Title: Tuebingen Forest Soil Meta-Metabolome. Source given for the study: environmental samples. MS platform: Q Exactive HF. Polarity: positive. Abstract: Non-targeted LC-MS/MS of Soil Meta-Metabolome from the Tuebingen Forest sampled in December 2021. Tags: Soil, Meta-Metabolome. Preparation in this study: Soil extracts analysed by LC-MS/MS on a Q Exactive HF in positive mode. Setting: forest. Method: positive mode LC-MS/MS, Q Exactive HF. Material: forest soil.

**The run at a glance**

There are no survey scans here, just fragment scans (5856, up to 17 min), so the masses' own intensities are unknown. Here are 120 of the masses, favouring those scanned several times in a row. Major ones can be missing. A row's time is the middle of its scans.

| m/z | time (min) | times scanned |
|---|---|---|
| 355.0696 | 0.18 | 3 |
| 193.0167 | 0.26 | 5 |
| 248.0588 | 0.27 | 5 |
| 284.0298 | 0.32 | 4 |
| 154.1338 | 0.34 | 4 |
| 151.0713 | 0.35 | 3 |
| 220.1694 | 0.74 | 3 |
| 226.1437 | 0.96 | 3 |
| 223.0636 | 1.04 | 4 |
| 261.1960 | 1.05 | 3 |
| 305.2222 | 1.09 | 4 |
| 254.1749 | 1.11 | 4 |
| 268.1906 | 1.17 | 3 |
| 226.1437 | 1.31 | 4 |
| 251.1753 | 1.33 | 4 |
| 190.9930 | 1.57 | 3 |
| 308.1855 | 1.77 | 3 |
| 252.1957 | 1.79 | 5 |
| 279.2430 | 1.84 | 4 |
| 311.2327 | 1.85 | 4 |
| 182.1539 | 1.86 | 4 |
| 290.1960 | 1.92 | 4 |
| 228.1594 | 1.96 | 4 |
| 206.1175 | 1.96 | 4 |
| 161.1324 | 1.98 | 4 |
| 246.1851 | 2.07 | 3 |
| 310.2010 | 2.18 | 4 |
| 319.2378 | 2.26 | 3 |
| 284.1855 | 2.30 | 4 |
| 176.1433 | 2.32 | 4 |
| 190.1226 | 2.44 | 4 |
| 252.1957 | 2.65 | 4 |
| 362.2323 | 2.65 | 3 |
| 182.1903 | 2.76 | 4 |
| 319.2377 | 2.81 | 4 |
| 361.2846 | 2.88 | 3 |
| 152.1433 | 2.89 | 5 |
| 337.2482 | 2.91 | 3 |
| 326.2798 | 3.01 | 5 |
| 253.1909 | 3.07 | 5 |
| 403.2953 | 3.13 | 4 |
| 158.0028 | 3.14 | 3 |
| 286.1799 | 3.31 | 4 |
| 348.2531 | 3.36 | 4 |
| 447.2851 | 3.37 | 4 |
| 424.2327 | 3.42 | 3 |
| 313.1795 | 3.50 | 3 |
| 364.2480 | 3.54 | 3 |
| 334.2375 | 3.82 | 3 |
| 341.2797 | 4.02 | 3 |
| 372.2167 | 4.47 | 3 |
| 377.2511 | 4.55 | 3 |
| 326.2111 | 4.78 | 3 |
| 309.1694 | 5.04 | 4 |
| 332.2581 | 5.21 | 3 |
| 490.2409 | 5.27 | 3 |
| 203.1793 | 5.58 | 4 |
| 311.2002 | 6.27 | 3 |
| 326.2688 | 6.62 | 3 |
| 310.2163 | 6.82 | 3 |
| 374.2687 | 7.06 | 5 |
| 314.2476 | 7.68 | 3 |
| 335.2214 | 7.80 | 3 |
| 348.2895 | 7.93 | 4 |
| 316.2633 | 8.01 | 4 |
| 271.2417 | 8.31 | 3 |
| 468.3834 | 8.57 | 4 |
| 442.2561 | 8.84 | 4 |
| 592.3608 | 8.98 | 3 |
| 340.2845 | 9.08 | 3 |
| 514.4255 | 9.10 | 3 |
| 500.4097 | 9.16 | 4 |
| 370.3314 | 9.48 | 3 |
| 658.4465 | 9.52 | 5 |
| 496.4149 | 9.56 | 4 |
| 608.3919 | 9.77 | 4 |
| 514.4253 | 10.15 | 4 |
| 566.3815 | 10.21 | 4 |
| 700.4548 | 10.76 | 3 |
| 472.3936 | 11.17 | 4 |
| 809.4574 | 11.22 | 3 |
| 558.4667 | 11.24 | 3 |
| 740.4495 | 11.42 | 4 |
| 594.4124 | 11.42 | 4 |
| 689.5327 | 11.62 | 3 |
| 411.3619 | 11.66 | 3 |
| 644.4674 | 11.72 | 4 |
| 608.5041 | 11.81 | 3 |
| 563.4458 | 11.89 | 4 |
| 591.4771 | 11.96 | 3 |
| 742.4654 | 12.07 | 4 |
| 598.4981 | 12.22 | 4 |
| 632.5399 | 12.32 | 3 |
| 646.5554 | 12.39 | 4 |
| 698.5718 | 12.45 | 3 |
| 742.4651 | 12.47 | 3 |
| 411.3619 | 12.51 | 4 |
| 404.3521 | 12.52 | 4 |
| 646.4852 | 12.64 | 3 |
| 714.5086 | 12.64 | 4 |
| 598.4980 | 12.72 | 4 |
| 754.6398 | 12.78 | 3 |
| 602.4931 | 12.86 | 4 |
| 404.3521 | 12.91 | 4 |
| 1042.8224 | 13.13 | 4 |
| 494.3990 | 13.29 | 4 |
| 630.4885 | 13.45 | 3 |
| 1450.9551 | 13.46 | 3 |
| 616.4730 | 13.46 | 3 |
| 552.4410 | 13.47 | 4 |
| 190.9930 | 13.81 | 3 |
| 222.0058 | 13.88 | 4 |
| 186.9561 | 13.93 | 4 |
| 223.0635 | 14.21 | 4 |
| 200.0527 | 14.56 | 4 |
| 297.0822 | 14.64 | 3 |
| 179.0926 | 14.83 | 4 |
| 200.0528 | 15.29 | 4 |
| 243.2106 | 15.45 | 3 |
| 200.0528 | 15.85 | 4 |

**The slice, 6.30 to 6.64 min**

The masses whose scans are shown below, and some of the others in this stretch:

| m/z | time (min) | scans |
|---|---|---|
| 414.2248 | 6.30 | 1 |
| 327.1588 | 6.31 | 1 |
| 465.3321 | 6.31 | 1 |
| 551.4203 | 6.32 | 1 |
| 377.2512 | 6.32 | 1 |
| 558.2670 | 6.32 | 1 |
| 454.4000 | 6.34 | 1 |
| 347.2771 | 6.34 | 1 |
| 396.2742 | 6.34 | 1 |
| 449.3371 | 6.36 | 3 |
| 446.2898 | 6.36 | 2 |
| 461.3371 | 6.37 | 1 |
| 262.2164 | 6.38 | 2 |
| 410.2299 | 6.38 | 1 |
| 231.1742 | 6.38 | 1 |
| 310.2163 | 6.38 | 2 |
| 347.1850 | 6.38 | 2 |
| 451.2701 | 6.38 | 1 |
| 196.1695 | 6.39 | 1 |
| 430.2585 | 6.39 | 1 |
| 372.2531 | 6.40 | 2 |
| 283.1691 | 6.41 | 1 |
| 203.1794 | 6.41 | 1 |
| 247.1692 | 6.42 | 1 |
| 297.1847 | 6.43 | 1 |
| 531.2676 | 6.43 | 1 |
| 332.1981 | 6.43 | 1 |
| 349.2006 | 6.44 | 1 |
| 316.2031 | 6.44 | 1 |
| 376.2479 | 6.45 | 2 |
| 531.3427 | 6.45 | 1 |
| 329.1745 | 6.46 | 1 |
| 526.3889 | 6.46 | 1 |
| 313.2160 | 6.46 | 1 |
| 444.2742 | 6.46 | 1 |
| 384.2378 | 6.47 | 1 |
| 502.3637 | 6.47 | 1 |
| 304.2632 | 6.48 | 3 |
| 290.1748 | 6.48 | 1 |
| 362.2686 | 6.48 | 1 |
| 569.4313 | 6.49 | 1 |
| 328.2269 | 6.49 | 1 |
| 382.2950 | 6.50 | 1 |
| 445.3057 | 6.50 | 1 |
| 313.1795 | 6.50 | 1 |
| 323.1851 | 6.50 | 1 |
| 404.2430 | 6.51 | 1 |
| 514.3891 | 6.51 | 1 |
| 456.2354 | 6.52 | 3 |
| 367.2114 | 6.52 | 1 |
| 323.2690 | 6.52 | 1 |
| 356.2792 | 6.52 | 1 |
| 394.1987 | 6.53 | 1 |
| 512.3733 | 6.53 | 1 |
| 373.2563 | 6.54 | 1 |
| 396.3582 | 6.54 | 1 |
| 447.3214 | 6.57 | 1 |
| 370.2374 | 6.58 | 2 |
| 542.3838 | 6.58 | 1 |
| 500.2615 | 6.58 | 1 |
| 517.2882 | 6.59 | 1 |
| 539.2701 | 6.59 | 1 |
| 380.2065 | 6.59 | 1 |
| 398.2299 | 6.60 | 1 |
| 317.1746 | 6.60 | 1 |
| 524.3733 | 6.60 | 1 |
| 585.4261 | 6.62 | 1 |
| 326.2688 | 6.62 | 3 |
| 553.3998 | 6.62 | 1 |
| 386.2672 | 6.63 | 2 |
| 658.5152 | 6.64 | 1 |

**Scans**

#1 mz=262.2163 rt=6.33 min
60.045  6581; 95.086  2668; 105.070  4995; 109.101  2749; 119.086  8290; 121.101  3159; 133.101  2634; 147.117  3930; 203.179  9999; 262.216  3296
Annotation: The ion is C17H28NO+.
Fragment ions: m/z 60.045 C2H6NO+; m/z 95.086 C7H11+; m/z 105.070 C8H9+; m/z 109.101 C8H13+; m/z 119.086 C9H11+; m/z 203.179 C15H23+ loss of C2H5NO; m/z 262.216 C17H28NO+ (precursor)

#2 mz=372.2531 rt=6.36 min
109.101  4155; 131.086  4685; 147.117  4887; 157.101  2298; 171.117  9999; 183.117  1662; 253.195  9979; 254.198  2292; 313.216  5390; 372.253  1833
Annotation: Tentative composition C23H34NO3+.
Fragment ions: m/z 109.101 C8H13+; m/z 183.117 C14H15+; m/z 253.195 C19H25+; m/z 313.216 C21H29O2+ loss of C2H5NO; m/z 372.253 C23H34NO3+ (precursor)

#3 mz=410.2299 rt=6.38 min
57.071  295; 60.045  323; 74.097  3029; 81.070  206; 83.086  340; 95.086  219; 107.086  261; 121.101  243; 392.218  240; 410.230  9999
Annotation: Tentative composition C23H33NNaO4+. Another ion of the same compound would help confirm this.
Fragment ions: m/z 57.071 C4H9+; m/z 60.045 C2H6NO+; m/z 74.097 C4H12N+; m/z 81.070 C6H9+; m/z 83.086 C6H11+; m/z 95.086 C7H11+; m/z 107.086 C8H11+; m/z 410.230 C23H33NNaO4+ (precursor)

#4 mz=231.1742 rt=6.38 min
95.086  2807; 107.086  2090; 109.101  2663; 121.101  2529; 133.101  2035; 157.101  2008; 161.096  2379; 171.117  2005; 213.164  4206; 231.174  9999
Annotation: The ion is C16H23O+.
Fragment ions: m/z 95.086 C7H11+; m/z 107.086 C8H11+; m/z 109.101 C8H13+; m/z 161.096 C11H13O+ loss of C5H10; m/z 213.164 C16H21+ loss of H2O; m/z 231.174 C16H23O+ (precursor)

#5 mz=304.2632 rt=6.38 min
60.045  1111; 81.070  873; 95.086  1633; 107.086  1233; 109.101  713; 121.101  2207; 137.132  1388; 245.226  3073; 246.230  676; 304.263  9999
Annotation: The ion is C20H34NO+.
Fragment ions: m/z 60.045 C2H6NO+; m/z 81.070 C6H9+; m/z 95.086 C7H11+; m/z 107.086 C8H11+; m/z 109.101 C8H13+; m/z 137.132 C10H17+; m/z 245.226 C18H29+ loss of C2H5NO; m/z 304.263 C20H34NO+ (precursor)

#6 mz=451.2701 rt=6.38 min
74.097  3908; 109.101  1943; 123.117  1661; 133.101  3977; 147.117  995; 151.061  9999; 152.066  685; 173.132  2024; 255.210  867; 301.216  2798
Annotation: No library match. No confident formula. Low-mass fragments fit 151.061 C6H7N4O+, 109.101 C8H13+.

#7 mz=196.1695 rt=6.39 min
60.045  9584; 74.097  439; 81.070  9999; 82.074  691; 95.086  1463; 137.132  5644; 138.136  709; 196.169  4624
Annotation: Ion C12H22NO+, likely [M+H]+ of C12H21NO; structure open.
Chance of each structure for C12H21NO [M+H]+: N-(2,3,3-trimethyl-2-bicyclo[2.2.1]heptanyl)acetamide, CC(=O)NC1(C)C2CCC(C2)C1(C)C 0.33; N-[2-(4-methylcyclohex-3-en-1-yl)propan-2-yl]acetamide, CC(=O)NC(C)(C)C1CC=C(C)CC1 0.07; N-(1,3,3-trimethyl-2-bicyclo[2.2.1]heptanyl)acetamide, CC(=O)NC1C2(C)CCC(C2)C1(C)C 0.05; N-(1,7,7-trimethyl-2-bicyclo[2.2.1]heptanyl)acetamide, CC(=O)NC1CC2CCC1(C)C2(C)C 0.05; CC(=O)NC12CCC(C1)C(C)(C)C2C 0.04; something else 0.46
Fragment ions: m/z 60.045 C2H6NO+; m/z 74.097 C4H12N+; m/z 81.070 C6H9+; m/z 95.086 C7H11+; m/z 137.132 C10H17+ loss of C2H5NO; m/z 196.169 C12H22NO+ (precursor)

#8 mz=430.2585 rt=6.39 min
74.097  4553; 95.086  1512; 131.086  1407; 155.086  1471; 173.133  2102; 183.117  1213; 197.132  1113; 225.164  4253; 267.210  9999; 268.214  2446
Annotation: Tentative composition C25H36NO5+.
Fragment ions: m/z 74.097 C4H12N+; m/z 95.086 C7H11+; m/z 155.086 C12H11+; m/z 183.117 C14H15+; m/z 197.132 C15H17+; m/z 225.164 C17H21+; m/z 267.210 C20H27+

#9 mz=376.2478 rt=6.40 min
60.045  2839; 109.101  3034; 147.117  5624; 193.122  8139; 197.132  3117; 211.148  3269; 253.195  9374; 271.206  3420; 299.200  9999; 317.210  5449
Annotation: The ion is C22H34NO4+. Class: Prenol lipids.
Fragment ions: m/z 109.101 C8H13+; m/z 193.122 C12H17O2+; m/z 197.132 C15H17+; m/z 211.148 C16H19+; m/z 253.195 C19H25+; m/z 271.206 C19H27O+; m/z 299.200 C20H27O2+ loss of C2H7NO2

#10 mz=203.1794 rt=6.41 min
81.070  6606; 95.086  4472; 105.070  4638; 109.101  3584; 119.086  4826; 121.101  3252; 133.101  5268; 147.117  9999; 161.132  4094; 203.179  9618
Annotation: The ion is C15H23+.
Fragment ions: m/z 81.070 C6H9+; m/z 95.086 C7H11+; m/z 105.070 C8H9+ loss of C7H14; m/z 109.101 C8H13+ loss of C7H10; m/z 119.086 C9H11+ loss of C6H12; m/z 203.179 C15H23+ (precursor)

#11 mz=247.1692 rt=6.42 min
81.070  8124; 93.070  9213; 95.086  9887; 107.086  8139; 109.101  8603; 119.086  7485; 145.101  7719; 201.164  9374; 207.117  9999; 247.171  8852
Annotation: The ion is C16H23O2+.
Fragment ions: m/z 81.070 C6H9+; m/z 93.070 C7H9+; m/z 95.086 C7H11+; m/z 107.086 C8H11+; m/z 109.101 C8H13+; m/z 119.086 C9H11+; m/z 201.164 C15H21+ loss of CH2O2; m/z 247.171 C16H23O2+ (precursor)

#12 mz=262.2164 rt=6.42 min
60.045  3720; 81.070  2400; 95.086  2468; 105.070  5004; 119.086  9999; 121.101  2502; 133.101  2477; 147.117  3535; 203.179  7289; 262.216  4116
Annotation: The ion is C17H28NO+.
Fragment ions: m/z 60.045 C2H6NO+; m/z 81.070 C6H9+; m/z 95.086 C7H11+; m/z 105.070 C8H9+; m/z 119.086 C9H11+; m/z 203.179 C15H23+ loss of C2H5NO; m/z 262.216 C17H28NO+ (precursor)

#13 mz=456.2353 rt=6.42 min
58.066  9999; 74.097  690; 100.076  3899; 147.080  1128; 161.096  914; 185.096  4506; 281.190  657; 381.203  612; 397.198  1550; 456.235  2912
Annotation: Tentative composition C24H35NNaO6+. Another ion of the same compound would help confirm this.
Fragment ions: m/z 58.066 C3H8N+; m/z 74.097 C4H12N+; m/z 100.076 C5H10NO+; m/z 147.080 C10H11O+; m/z 161.096 C11H13O+; m/z 185.096 C13H13O+; m/z 281.190 C20H25O+; m/z 381.203 C22H30NaO4+ loss of C2H5NO2; m/z 397.198 C22H30NaO5+ loss of C2H5NO; m/z 456.235 C24H35NNaO6+ (precursor)

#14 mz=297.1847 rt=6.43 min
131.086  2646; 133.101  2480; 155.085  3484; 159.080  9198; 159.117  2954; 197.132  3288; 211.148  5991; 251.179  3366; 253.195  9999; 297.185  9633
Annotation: The ion is C20H25O2+.
Fragment ions: m/z 155.085 C12H11+; m/z 159.080 C11H11O+; m/z 197.132 C15H17+; m/z 211.148 C16H19+ loss of C4H6O2; m/z 251.179 C19H23+ loss of CH2O2; m/z 253.195 C19H25+ loss of CO2; m/z 297.185 C20H25O2+ (precursor)

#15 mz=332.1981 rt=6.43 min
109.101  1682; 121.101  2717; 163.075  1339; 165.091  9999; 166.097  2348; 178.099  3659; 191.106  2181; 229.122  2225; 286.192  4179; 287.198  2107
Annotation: The ion is C21H27NNaO+. Another ion of the same compound would help confirm this. Some main peaks are unassigned, so the spectrum may be mixed.

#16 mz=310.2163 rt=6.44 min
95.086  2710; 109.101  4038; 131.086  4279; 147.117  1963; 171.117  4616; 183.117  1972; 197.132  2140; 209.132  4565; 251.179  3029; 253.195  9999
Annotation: Tentative composition C21H28NO+.
Fragment ions: m/z 95.086 C7H11+; m/z 109.101 C8H13+; m/z 183.117 C14H15+; m/z 197.132 C15H17+; m/z 209.132 C16H17+; m/z 251.179 C19H23+ loss of C2H5NO; m/z 253.195 C19H25+ loss of C2H3NO

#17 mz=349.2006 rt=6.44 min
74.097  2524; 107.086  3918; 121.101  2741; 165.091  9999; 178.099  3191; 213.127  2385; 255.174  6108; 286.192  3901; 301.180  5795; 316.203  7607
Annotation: Ion C20H29O5+, likely [M+H]+ of C20H28O5; structure open.
Fragment ions: m/z 107.086 C8H11+; m/z 165.091 C10H13O2+; m/z 178.099 C11H14O2+•; m/z 213.127 C15H17O+; m/z 255.174 C18H23O+ loss of C2H6O4; m/z 286.192 C19H26O2+•; m/z 301.180 C19H25O3+ loss of CH4O2

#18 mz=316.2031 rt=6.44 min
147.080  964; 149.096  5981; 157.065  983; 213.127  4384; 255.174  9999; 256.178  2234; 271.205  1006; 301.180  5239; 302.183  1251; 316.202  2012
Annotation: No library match. No confident formula. Low-mass fragments fit 149.096 C10H13O+.

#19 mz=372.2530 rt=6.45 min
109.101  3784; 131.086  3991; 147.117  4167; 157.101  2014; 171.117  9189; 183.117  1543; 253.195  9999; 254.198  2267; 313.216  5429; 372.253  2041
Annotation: Tentative composition C23H34NO3+.
Fragment ions: m/z 109.101 C8H13+; m/z 183.117 C14H15+; m/z 253.195 C19H25+; m/z 313.216 C21H29O2+ loss of C2H5NO; m/z 372.253 C23H34NO3+ (precursor)

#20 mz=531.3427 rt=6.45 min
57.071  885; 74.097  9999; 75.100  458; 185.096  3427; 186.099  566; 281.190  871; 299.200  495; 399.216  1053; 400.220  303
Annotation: Tentative composition C33H48NaO4+. Another ion of the same compound would help confirm this. Some main peaks are unassigned, so the spectrum may be mixed.

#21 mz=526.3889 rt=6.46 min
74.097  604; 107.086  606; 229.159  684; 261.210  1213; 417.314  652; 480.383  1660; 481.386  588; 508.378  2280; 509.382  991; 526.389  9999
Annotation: The ion is C33H52NO4+.
Fragment ions: m/z 74.097 C4H12N+; m/z 107.086 C8H11+; m/z 229.159 C16H21O+; m/z 261.210 C17H27NO+•; m/z 417.314 C30H41O+; m/z 480.383 C32H50NO2+ loss of CH2O2; m/z 508.378 C33H50NO3+ loss of H2O; m/z 526.389 C33H52NO4+ (precursor)

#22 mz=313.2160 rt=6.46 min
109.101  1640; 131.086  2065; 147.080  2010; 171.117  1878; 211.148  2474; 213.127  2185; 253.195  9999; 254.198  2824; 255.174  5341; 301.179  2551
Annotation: The ion is C21H29O2+.
Fragment ions: m/z 109.101 C8H13+; m/z 147.080 C10H11O+; m/z 211.148 C16H19+; m/z 213.127 C15H17O+; m/z 253.195 C19H25+ loss of C2H4O2; m/z 255.174 C18H23O+ loss of C3H6O

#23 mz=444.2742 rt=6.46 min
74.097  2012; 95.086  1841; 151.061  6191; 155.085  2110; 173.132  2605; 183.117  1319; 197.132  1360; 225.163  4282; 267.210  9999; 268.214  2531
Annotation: Tentative composition C26H38NO5+.
Fragment ions: m/z 74.097 C4H12N+; m/z 95.086 C7H11+; m/z 155.085 C12H11+; m/z 183.117 C14H15+; m/z 197.132 C15H17+; m/z 225.163 C17H21+; m/z 267.210 C20H27+

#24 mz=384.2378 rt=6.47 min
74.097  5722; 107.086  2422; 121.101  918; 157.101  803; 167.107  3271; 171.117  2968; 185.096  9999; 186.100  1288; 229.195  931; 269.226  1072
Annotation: The ion is C20H34NO6+. This scan alone may not settle the call.
Fragment ions: m/z 107.086 C8H11+; m/z 167.107 C10H15O2+; m/z 185.096 C13H13O+; m/z 229.195 C17H25+

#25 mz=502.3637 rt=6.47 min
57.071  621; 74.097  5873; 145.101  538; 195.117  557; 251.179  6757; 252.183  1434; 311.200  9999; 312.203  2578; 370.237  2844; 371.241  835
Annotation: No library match. Formula candidates: C29H48N3O4+, score 0.41. Low-mass fragments fit 74.097 C4H12N+.

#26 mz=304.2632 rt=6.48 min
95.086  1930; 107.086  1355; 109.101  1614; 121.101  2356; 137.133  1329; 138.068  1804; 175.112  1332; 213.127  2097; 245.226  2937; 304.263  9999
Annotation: The ion is C20H34NO+.
Fragment ions: m/z 95.086 C7H11+; m/z 107.086 C8H11+; m/z 109.101 C8H13+; m/z 137.133 C10H17+; m/z 175.112 C12H15O+; m/z 245.226 C18H29+ loss of C2H5NO; m/z 304.263 C20H34NO+ (precursor)

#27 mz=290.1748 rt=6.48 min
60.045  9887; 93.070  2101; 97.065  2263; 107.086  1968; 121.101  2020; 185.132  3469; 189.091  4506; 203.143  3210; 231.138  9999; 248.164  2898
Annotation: Tentative composition C17H24NO3+.
Fragment ions: m/z 60.045 C2H6NO+; m/z 93.070 C7H9+; m/z 97.065 C6H9O+; m/z 107.086 C8H11+; m/z 189.091 C12H13O2+; m/z 203.143 C14H19O+ loss of C3H5NO2; m/z 231.138 C15H19O2+ loss of C2H5NO; m/z 248.164 C15H22NO2+ loss of C2H2O

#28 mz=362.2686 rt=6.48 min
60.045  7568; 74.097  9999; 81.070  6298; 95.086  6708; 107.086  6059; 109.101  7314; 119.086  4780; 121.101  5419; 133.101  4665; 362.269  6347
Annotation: The ion is C22H36NO3+. This scan alone may not settle the call.
Fragment ions: m/z 81.070 C6H9+; m/z 95.086 C7H11+; m/z 107.086 C8H11+; m/z 109.101 C8H13+; m/z 119.086 C9H11+; m/z 362.269 C22H36NO3+ (precursor)

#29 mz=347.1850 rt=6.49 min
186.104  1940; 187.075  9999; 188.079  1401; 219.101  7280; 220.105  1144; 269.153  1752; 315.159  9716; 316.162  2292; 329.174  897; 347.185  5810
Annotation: The ion is C20H27O5+.
Fragment ions: m/z 186.104 C13H14O+•; m/z 187.075 C12H11O2+; m/z 219.101 C13H15O3+; m/z 269.153 C18H21O2+ loss of C2H6O3; m/z 315.159 C19H23O4+ loss of CH4O; m/z 329.174 C20H25O4+ loss of H2O; m/z 347.185 C20H27O5+ (precursor)

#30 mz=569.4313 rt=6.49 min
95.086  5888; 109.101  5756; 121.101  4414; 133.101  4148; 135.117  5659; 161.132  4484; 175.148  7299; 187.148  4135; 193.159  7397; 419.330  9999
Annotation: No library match. Formula candidates: C35H57N2O4+, score 0.79. If C35H57N2O4+: fragment formulas: 419.330 C30H43O+, 193.159 C13H21O+, 187.148 C14H19+, 175.148 C13H19+, 109.101 C8H13+, 95.086 C7H11+.

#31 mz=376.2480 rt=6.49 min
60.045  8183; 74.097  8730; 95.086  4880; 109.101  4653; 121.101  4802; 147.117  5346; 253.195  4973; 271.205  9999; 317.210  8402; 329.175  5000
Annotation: The ion is C22H34NO4+. Class: Prenol lipids.
Fragment ions: m/z 60.045 C2H6NO+; m/z 74.097 C4H12N+; m/z 95.086 C7H11+; m/z 109.101 C8H13+; m/z 253.195 C19H25+; m/z 271.205 C19H27O+

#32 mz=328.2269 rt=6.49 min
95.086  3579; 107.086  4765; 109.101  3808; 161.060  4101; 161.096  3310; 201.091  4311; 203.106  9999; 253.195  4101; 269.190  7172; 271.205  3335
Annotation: Tentative composition C21H30NO2+. Another ion of the same compound would help confirm this.
Fragment ions: m/z 95.086 C7H11+; m/z 107.086 C8H11+; m/z 109.101 C8H13+; m/z 161.060 C10H9O2+; m/z 161.096 C11H13O+; m/z 201.091 C13H13O2+; m/z 203.106 C13H15O2+; m/z 253.195 C19H25+ loss of C2H5NO2; m/z 269.190 C19H25O+ loss of C2H5NO; m/z 271.205 C19H27O+ loss of C2H3NO

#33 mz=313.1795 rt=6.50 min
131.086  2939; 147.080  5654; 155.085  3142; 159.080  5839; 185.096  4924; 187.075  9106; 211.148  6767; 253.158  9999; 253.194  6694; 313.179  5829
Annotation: The ion is C20H25O3+.
Fragment ions: m/z 147.080 C10H11O+; m/z 155.085 C12H11+; m/z 159.080 C11H11O+; m/z 185.096 C13H13O+; m/z 187.075 C12H11O2+; m/z 211.148 C16H19+; m/z 253.158 C18H21O+ loss of C2H4O2; m/z 313.179 C20H25O3+ (precursor)

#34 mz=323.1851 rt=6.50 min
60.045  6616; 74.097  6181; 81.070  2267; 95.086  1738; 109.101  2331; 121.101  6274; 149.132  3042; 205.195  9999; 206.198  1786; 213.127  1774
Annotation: Tentative composition C18H27O5+.
Fragment ions: m/z 81.070 C6H9+; m/z 95.086 C7H11+; m/z 109.101 C8H13+; m/z 205.195 C15H25+; m/z 213.127 C15H17O+

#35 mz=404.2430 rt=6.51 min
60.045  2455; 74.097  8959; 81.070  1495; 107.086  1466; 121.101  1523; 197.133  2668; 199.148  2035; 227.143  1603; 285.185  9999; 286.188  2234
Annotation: Tentative composition C23H34NO5+.
Fragment ions: m/z 60.045 C2H6NO+; m/z 74.097 C4H12N+; m/z 81.070 C6H9+; m/z 107.086 C8H11+; m/z 197.133 C15H17+; m/z 199.148 C15H19+; m/z 227.143 C16H19O+; m/z 285.185 C19H25O2+

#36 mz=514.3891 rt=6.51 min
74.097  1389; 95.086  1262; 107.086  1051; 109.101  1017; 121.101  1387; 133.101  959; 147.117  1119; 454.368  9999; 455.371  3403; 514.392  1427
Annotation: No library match. No confident formula. Low-mass fragments fit 109.101 C8H13+, 107.086 C8H11+, 95.086 C7H11+.

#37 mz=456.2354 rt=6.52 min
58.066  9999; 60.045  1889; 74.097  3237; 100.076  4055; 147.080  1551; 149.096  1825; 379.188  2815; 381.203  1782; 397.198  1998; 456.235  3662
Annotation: Tentative composition C24H35NNaO6+. Another ion of the same compound would help confirm this.
Fragment ions: m/z 58.066 C3H8N+; m/z 60.045 C2H6NO+; m/z 74.097 C4H12N+; m/z 100.076 C5H10NO+; m/z 147.080 C10H11O+; m/z 149.096 C10H13O+; m/z 379.188 C22H28NaO4+ loss of C2H7NO2; m/z 397.198 C22H30NaO5+ loss of C2H5NO; m/z 456.235 C24H35NNaO6+ (precursor)

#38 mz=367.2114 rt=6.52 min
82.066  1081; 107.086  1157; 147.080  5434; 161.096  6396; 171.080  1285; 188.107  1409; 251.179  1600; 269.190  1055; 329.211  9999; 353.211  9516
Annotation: The ion is C20H31O6+. This scan alone may not settle the call. Some main peaks are unassigned, so the spectrum may be mixed.

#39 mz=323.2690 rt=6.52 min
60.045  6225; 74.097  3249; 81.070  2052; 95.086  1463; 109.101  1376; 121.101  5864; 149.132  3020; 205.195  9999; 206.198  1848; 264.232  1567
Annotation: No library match. No confident formula. Low-mass fragments fit 109.101 C8H13+, 95.086 C7H11+, 81.070 C6H9+.

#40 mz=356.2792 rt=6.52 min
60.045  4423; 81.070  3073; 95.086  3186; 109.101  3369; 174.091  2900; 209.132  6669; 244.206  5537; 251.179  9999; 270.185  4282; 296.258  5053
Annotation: Tentative composition C20H38NO4+.
Fragment ions: m/z 60.045 C2H6NO+; m/z 81.070 C6H9+; m/z 95.086 C7H11+; m/z 109.101 C8H13+; m/z 174.091 C11H12NO+; m/z 244.206 C17H26N+; m/z 296.258 C18H34NO2+ loss of C2H4O2

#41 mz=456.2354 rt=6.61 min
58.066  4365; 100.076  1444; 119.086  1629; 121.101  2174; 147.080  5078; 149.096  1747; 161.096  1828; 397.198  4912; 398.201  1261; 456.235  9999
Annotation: Tentative composition C24H35NNaO6+. Another ion of the same compound would help confirm this.
Fragment ions: m/z 58.066 C3H8N+; m/z 100.076 C5H10NO+; m/z 119.086 C9H11+; m/z 147.080 C10H11O+; m/z 149.096 C10H13O+; m/z 161.096 C11H13O+; m/z 397.198 C22H30NaO5+ loss of C2H5NO; m/z 456.235 C24H35NNaO6+ (precursor)

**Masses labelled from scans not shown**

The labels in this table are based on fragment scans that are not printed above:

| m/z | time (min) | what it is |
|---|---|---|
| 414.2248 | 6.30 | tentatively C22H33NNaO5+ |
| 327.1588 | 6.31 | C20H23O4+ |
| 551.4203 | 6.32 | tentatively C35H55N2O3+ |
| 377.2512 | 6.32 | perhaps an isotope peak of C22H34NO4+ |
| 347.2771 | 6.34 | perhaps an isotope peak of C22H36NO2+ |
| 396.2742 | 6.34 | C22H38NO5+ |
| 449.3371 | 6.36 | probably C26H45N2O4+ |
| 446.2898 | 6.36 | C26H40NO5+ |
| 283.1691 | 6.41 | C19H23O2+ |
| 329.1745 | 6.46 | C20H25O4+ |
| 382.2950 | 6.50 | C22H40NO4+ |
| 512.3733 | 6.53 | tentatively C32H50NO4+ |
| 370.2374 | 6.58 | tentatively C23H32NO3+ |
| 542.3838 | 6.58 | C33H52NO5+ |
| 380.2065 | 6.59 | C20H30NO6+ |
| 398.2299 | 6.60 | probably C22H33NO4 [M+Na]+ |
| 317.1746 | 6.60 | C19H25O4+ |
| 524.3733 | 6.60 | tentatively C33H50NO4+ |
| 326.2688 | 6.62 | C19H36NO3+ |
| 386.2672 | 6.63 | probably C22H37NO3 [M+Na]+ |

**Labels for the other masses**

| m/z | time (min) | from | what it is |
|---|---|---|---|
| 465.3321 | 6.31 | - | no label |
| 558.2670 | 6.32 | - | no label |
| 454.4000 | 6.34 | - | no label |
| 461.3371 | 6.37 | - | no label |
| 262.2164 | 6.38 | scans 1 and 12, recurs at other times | C17H28NO+ (perhaps background, or a peak's tail) |
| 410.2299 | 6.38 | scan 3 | tentatively C23H33NNaO4+ |
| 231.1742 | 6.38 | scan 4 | C16H23O+ |
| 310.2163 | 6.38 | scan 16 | tentatively C21H28NO+ |
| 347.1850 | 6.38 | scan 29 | C20H27O5+ |
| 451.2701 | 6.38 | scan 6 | no label |
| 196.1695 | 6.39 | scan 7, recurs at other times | probably C12H21NO [M+H]+ (perhaps background, or a peak's tail) |
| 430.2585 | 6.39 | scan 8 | tentatively C25H36NO5+ |
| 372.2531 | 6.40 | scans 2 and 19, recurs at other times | tentatively C23H34NO3+ (perhaps background, or a peak's tail) |
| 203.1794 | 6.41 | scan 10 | C15H23+ |
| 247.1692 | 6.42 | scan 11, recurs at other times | C16H23O2+ (perhaps background, or a peak's tail) |
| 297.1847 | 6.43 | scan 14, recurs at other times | C20H25O2+ (perhaps background, or a peak's tail) |
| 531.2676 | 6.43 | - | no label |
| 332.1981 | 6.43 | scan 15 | probably C21H27NNaO+ (the spectrum may be mixed) |
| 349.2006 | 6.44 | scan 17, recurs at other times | probably C20H28O5 [M+H]+ (perhaps background, or a peak's tail) |
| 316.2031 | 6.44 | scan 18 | no label |
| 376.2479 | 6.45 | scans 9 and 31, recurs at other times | C22H34NO4+ (perhaps background, or a peak's tail) |
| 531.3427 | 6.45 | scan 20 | tentatively C33H48NaO4+ (the spectrum may be mixed) |
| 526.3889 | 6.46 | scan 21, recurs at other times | C33H52NO4+ (perhaps background, or a peak's tail) |
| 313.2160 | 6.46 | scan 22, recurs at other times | C21H29O2+ (perhaps background, or a peak's tail) |
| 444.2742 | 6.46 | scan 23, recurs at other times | tentatively C26H38NO5+ (perhaps background, or a peak's tail) |
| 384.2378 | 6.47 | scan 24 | probably C20H34NO6+ |
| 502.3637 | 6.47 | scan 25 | no label |
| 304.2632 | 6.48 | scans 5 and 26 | C20H34NO+ |
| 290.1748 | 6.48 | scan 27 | tentatively C17H24NO3+ |
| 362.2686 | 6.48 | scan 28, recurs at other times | probably C22H36NO3+ (perhaps background, or a peak's tail) |
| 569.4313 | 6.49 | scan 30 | no label |
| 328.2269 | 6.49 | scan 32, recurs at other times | tentatively C21H30NO2+ (perhaps background, or a peak's tail) |
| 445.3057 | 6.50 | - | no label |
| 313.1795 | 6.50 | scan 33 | C20H25O3+ |
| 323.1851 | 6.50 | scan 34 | tentatively C18H27O5+ |
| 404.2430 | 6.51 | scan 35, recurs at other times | tentatively C23H34NO5+ (perhaps background, or a peak's tail) |
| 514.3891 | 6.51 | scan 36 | no label |
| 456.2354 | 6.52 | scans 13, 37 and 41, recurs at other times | tentatively C24H35NNaO6+ (perhaps background, or a peak's tail) |
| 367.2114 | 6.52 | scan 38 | probably C20H31O6+ (the spectrum may be mixed) |
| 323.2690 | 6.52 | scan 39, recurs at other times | no label (perhaps background, or a peak's tail) |
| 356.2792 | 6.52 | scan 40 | tentatively C20H38NO4+ |
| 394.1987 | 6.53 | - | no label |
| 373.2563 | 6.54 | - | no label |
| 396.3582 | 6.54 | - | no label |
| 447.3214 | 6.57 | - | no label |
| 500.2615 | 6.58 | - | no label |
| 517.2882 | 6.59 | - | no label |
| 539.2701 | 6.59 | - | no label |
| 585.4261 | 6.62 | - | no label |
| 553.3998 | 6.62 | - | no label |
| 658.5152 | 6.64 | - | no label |